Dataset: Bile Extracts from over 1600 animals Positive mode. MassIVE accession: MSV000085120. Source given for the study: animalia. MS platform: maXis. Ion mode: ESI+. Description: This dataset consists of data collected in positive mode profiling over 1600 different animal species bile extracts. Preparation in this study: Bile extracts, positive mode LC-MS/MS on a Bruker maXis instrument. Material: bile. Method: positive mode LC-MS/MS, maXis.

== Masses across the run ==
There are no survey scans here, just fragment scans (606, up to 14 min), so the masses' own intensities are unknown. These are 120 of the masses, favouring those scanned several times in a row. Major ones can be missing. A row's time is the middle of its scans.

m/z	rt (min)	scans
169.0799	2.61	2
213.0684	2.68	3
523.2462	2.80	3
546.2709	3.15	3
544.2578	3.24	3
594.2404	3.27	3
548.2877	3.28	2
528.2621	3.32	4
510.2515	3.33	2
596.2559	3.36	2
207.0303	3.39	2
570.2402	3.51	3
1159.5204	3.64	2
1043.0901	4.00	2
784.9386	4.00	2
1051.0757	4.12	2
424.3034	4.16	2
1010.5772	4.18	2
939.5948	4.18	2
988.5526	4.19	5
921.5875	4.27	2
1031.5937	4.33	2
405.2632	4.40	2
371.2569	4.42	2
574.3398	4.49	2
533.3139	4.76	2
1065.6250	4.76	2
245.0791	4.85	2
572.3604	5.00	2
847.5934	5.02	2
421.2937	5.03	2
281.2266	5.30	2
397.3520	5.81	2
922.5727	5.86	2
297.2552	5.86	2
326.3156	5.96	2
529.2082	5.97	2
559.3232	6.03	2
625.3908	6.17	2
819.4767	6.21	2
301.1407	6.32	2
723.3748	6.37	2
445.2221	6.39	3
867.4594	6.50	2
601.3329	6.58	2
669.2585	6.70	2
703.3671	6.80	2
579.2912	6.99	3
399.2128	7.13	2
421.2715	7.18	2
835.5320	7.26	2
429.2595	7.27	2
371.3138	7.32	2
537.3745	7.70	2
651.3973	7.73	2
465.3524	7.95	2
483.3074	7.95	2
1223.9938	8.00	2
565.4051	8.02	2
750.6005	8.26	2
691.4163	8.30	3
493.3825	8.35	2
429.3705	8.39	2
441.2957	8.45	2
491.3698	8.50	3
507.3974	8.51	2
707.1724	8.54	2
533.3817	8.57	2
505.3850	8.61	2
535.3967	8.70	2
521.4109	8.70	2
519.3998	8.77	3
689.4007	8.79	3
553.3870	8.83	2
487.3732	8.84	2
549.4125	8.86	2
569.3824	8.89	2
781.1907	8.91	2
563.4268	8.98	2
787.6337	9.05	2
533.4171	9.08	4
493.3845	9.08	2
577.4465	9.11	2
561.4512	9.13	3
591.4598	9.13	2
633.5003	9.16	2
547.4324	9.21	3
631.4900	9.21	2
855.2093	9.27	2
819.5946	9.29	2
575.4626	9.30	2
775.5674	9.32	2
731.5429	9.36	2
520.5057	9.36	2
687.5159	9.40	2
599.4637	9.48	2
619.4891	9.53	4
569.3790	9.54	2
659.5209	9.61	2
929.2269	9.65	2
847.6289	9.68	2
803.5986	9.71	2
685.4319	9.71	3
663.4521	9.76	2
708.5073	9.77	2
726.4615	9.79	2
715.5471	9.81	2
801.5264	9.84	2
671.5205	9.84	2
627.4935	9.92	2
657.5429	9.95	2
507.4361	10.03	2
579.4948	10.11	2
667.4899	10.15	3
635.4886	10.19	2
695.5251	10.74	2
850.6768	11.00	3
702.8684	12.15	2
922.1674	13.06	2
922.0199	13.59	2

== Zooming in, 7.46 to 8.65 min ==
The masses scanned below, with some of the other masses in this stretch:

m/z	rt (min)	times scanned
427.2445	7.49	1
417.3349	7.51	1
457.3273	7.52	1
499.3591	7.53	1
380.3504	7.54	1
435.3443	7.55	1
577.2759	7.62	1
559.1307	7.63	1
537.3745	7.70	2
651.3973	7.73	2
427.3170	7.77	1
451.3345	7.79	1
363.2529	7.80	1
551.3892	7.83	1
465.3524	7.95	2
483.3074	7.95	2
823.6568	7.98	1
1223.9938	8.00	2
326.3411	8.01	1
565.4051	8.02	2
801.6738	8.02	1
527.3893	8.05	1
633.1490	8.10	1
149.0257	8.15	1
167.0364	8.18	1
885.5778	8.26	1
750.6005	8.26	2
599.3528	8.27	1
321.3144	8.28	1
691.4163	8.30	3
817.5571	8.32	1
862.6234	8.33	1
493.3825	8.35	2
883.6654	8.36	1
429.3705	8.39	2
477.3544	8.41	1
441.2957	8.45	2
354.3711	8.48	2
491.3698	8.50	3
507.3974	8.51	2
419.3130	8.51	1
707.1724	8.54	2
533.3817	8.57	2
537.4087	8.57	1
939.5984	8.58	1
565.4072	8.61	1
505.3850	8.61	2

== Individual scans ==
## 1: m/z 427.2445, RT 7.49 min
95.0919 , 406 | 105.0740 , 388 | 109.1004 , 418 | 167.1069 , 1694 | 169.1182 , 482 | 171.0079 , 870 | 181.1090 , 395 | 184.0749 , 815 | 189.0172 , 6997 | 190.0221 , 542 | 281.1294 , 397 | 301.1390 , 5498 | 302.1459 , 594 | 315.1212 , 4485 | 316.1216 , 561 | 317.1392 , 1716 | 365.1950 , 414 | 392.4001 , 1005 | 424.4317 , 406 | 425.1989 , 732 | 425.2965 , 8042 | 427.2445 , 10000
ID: Composition C24H36NaO5+; not identified further.

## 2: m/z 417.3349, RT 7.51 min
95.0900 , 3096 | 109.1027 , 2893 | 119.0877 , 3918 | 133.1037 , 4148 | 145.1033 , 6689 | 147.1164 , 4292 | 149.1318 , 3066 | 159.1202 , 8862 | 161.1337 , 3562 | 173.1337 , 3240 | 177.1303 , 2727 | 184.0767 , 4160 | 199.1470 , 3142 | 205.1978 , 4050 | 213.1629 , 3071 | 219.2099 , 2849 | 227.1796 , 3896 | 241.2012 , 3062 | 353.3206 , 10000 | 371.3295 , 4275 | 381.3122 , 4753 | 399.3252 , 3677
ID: Mass differences fit H2O to 399.3252, CH2O2 to 371.3295, CH2O2 + H2O to 353.3206. Small ions: 149.1318 C11H17+, 147.1164 C11H15+.

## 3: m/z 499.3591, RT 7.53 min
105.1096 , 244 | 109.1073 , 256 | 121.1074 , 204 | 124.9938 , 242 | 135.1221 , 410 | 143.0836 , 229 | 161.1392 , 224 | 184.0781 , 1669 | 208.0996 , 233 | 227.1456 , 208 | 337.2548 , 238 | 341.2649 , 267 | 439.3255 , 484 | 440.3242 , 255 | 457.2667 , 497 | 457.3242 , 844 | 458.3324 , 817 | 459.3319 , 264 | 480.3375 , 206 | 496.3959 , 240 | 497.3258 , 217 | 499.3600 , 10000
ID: Small ions: 161.1392 C6H17N4O+.

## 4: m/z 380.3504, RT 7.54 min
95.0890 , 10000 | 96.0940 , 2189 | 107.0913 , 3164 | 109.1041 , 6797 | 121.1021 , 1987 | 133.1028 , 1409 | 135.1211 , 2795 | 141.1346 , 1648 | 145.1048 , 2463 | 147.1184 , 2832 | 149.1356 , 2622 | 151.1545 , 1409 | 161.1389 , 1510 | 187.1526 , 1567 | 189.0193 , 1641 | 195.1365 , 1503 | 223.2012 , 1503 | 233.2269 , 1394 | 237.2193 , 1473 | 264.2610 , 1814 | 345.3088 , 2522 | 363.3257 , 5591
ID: Mass differences fit NH3 to 363.3257. Small ions: 161.1389 C6H17N4O+, 121.1021 C9H13+.

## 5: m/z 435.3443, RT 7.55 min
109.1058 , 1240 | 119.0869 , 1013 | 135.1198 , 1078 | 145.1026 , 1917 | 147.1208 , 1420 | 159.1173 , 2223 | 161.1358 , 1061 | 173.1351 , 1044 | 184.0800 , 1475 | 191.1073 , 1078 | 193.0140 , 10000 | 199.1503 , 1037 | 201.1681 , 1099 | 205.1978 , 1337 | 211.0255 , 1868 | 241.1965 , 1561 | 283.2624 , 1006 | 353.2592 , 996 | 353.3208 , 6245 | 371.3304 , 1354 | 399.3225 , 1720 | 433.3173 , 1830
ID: Mass differences fit 2 H2O to 399.3225, CH2O2 + H2O to 371.3304. Small ions: 159.1173 C12H15+.

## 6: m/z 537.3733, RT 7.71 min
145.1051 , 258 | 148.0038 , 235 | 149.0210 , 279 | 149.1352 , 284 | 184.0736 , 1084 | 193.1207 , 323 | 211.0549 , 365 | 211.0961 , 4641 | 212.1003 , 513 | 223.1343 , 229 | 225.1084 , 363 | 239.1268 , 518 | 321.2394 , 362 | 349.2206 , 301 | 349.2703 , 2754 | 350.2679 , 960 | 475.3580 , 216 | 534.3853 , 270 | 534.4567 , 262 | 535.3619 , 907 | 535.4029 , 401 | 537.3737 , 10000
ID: Ranked ion formulas (unconfirmed): C26H53N2O9+ 0.11.

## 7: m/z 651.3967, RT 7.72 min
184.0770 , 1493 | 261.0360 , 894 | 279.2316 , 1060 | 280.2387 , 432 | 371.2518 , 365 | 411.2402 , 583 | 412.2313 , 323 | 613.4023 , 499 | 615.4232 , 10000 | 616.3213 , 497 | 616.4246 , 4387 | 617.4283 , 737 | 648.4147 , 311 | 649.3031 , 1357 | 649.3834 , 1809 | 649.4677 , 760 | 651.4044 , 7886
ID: C35H61ClNaO7+; most likely C35H61ClO7 as [M+Na]+. No structure assigned. This scan alone may not settle the call. Confidence 0.79.
Peaks: m/z 279.2316 C18H31O2+; m/z 411.2402 C22H35O7+; m/z 615.4232 C35H60NaO7+ loss of HCl; m/z 651.4044 C35H61ClNaO7+ precursor
Possible structures for C35H61ClO7 [M+Na]+ (probability): CCC(CCC(C)C1CCC2C3CC(Cl)C4(O)CC(OC5OC(CO)C(O)C(O)C5O)CCC4(C)C3CCC12C)C(C)C: 33%; something else: 67%

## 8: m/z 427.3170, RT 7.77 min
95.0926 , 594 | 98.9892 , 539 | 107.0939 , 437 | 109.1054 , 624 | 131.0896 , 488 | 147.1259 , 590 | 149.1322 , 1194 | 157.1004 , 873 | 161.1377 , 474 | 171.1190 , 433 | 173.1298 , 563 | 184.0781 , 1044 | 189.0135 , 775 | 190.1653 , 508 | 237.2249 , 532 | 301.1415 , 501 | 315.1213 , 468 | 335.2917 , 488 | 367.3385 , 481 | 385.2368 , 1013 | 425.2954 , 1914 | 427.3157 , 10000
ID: Small ions: 157.1004 C12H13+, 149.1322 C11H17+.

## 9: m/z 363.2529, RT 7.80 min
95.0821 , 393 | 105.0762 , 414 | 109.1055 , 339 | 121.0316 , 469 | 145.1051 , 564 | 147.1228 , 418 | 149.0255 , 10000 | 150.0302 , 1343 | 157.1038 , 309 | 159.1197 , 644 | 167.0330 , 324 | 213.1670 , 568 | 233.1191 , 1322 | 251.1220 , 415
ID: Composition C22H35O4+; not identified further. Some main peaks are unassigned, so the spectrum may be mixed.

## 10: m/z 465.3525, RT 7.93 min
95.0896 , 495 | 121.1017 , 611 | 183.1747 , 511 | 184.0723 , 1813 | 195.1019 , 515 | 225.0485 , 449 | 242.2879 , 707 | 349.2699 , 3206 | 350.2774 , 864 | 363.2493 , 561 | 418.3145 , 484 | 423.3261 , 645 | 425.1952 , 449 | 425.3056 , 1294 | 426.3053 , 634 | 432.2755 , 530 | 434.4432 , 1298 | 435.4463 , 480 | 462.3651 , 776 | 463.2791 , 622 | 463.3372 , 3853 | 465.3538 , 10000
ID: Small ions: 121.1017 C9H13+.

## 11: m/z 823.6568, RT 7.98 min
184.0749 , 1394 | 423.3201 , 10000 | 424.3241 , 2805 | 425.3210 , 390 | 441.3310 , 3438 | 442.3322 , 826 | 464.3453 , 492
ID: Composition C54H88NaO4+; not identified further. This scan alone may not settle the call.

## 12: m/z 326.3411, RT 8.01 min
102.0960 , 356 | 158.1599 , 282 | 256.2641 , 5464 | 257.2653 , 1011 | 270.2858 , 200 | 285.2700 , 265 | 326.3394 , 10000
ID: Ranked ion formulas (unconfirmed): C21H44NO+ 0.13.

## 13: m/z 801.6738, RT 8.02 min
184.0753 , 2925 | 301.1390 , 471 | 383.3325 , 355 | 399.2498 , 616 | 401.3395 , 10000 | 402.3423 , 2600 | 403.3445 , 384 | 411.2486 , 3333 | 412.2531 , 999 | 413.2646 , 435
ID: C54H89O4+; most likely C27H44O2 as [2M+H]+. No structure assigned. This ion alone may not settle the call. Confidence 0.79.
Peaks: m/z 401.3395 C27H45O2+

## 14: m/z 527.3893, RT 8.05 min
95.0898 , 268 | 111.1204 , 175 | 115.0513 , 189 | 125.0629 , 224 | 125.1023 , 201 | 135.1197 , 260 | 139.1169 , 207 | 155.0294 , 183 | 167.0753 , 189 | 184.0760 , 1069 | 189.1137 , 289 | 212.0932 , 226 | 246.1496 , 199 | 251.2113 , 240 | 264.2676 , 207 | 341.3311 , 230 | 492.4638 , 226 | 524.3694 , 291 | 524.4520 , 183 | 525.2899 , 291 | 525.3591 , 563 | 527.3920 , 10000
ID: Unknown.

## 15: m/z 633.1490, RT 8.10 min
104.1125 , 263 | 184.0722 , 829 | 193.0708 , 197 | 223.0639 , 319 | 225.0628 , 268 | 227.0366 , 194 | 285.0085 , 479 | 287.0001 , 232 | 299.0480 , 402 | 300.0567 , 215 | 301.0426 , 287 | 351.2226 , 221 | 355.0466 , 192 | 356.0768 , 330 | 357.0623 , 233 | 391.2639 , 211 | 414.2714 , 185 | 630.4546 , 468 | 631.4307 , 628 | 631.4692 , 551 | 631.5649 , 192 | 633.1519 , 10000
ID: Likely siloxane background ion. This scan alone may not settle the call. Confidence 0.93.

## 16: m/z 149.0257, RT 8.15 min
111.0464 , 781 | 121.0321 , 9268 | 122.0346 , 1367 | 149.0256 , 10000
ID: Ranked ion formulas (unconfirmed): C5H9O3S+ 0.22. Mass differences fit CO to 121.0321.

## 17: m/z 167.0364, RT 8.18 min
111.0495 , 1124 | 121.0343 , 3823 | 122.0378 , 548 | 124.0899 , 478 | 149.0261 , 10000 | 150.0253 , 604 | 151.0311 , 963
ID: Tentative composition C5H11O4S+. Confidence 0.66.
Peaks: m/z 149.0261 C5H9O3S+ loss of H2O

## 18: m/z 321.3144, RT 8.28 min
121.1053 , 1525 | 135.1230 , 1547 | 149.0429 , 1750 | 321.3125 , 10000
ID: Tentative composition C22H41O+. This ion alone may not settle the call.

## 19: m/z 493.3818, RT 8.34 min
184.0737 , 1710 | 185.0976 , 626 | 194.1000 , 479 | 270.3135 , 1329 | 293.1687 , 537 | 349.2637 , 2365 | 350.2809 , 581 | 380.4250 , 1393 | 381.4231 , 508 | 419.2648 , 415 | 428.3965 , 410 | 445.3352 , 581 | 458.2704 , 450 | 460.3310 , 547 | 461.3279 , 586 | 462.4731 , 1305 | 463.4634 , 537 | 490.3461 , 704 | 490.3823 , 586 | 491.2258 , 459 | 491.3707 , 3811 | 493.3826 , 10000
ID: Unknown.

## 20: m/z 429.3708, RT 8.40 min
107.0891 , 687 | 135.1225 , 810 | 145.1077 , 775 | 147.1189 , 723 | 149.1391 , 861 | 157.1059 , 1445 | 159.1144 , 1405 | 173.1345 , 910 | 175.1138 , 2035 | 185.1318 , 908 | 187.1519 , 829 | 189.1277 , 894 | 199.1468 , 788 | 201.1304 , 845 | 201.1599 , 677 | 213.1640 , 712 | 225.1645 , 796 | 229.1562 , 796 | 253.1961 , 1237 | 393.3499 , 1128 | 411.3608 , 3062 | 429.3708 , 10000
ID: Composition C29H49O2+; not identified further.

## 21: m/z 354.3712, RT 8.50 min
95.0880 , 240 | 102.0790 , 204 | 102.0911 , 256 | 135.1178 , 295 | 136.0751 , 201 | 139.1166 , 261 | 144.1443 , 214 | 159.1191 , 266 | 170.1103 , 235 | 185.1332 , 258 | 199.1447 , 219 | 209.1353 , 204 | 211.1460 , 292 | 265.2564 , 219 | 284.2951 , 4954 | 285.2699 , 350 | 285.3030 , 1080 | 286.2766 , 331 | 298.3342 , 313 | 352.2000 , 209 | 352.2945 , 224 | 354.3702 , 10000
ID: Ranked ion formulas (unconfirmed): C23H48NO+ 0.50. Small ions: 135.1178 C10H15+.

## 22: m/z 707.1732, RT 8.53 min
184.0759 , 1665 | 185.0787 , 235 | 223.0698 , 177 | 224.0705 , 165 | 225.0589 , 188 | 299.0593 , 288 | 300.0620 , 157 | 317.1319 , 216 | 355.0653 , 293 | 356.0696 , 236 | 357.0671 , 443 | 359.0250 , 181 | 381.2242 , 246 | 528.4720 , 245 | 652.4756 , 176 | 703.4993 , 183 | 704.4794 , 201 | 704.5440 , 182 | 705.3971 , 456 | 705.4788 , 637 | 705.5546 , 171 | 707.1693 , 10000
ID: Likely siloxane background ion. This scan alone may not settle the call. Confidence 0.93.

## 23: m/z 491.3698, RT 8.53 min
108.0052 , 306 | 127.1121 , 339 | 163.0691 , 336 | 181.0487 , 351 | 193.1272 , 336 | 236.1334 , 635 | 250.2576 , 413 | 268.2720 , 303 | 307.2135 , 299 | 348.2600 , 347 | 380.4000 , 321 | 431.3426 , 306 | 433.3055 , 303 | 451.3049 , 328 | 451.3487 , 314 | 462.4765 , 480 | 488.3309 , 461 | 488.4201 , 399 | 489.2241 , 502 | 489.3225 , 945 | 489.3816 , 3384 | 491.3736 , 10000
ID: Small ions: 127.1121 C8H15O+.

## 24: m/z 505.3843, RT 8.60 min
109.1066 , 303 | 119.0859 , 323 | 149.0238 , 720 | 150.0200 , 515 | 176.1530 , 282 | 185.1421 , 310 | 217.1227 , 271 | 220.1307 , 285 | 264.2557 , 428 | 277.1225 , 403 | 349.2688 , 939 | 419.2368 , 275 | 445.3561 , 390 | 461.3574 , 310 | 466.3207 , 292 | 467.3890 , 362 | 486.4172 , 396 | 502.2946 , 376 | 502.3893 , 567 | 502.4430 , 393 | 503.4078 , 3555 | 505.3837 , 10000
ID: Small ions: 119.0859 C9H11+.

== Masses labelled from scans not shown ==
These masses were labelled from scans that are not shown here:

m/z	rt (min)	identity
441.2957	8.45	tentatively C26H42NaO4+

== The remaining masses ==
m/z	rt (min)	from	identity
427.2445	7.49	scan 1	probably C24H36NaO5+
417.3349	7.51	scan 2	unknown
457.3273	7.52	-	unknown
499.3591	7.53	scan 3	unknown
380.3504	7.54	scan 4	unknown
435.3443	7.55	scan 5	unknown
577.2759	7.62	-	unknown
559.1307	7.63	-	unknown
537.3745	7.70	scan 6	unknown
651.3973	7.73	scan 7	probably C35H61ClO7 [M+Na]+
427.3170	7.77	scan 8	unknown
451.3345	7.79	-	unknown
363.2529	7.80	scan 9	probably C22H35O4+ (the spectrum may be mixed)
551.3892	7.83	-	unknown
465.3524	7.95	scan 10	unknown
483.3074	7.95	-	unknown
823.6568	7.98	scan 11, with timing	probably [2M+Na]+ of the molecule that gives 801.6738 (C27H44O2)
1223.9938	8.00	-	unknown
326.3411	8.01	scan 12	unknown
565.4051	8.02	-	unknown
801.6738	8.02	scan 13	probably C27H44O2 [2M+H]+
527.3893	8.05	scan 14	unknown
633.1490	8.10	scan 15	probably a siloxane background ion
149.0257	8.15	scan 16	unknown
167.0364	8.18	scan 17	tentatively C5H11O4S+
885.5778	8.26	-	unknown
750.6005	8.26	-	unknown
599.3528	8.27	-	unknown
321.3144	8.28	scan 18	tentatively C22H41O+
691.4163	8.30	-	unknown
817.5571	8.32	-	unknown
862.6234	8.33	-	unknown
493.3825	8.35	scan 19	unknown
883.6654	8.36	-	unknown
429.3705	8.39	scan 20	probably C29H49O2+
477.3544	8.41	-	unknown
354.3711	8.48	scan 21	unknown
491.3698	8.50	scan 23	unknown
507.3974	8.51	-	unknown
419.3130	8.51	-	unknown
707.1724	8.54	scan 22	probably a siloxane background ion
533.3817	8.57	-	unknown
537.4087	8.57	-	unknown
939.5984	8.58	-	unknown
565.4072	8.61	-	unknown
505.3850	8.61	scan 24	unknown

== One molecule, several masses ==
- At 8.02 min, 2 masses probably come from one molecule, C27H44O2: 801.6738 [2M+H]+ and 823.6568 [2M+Na]+.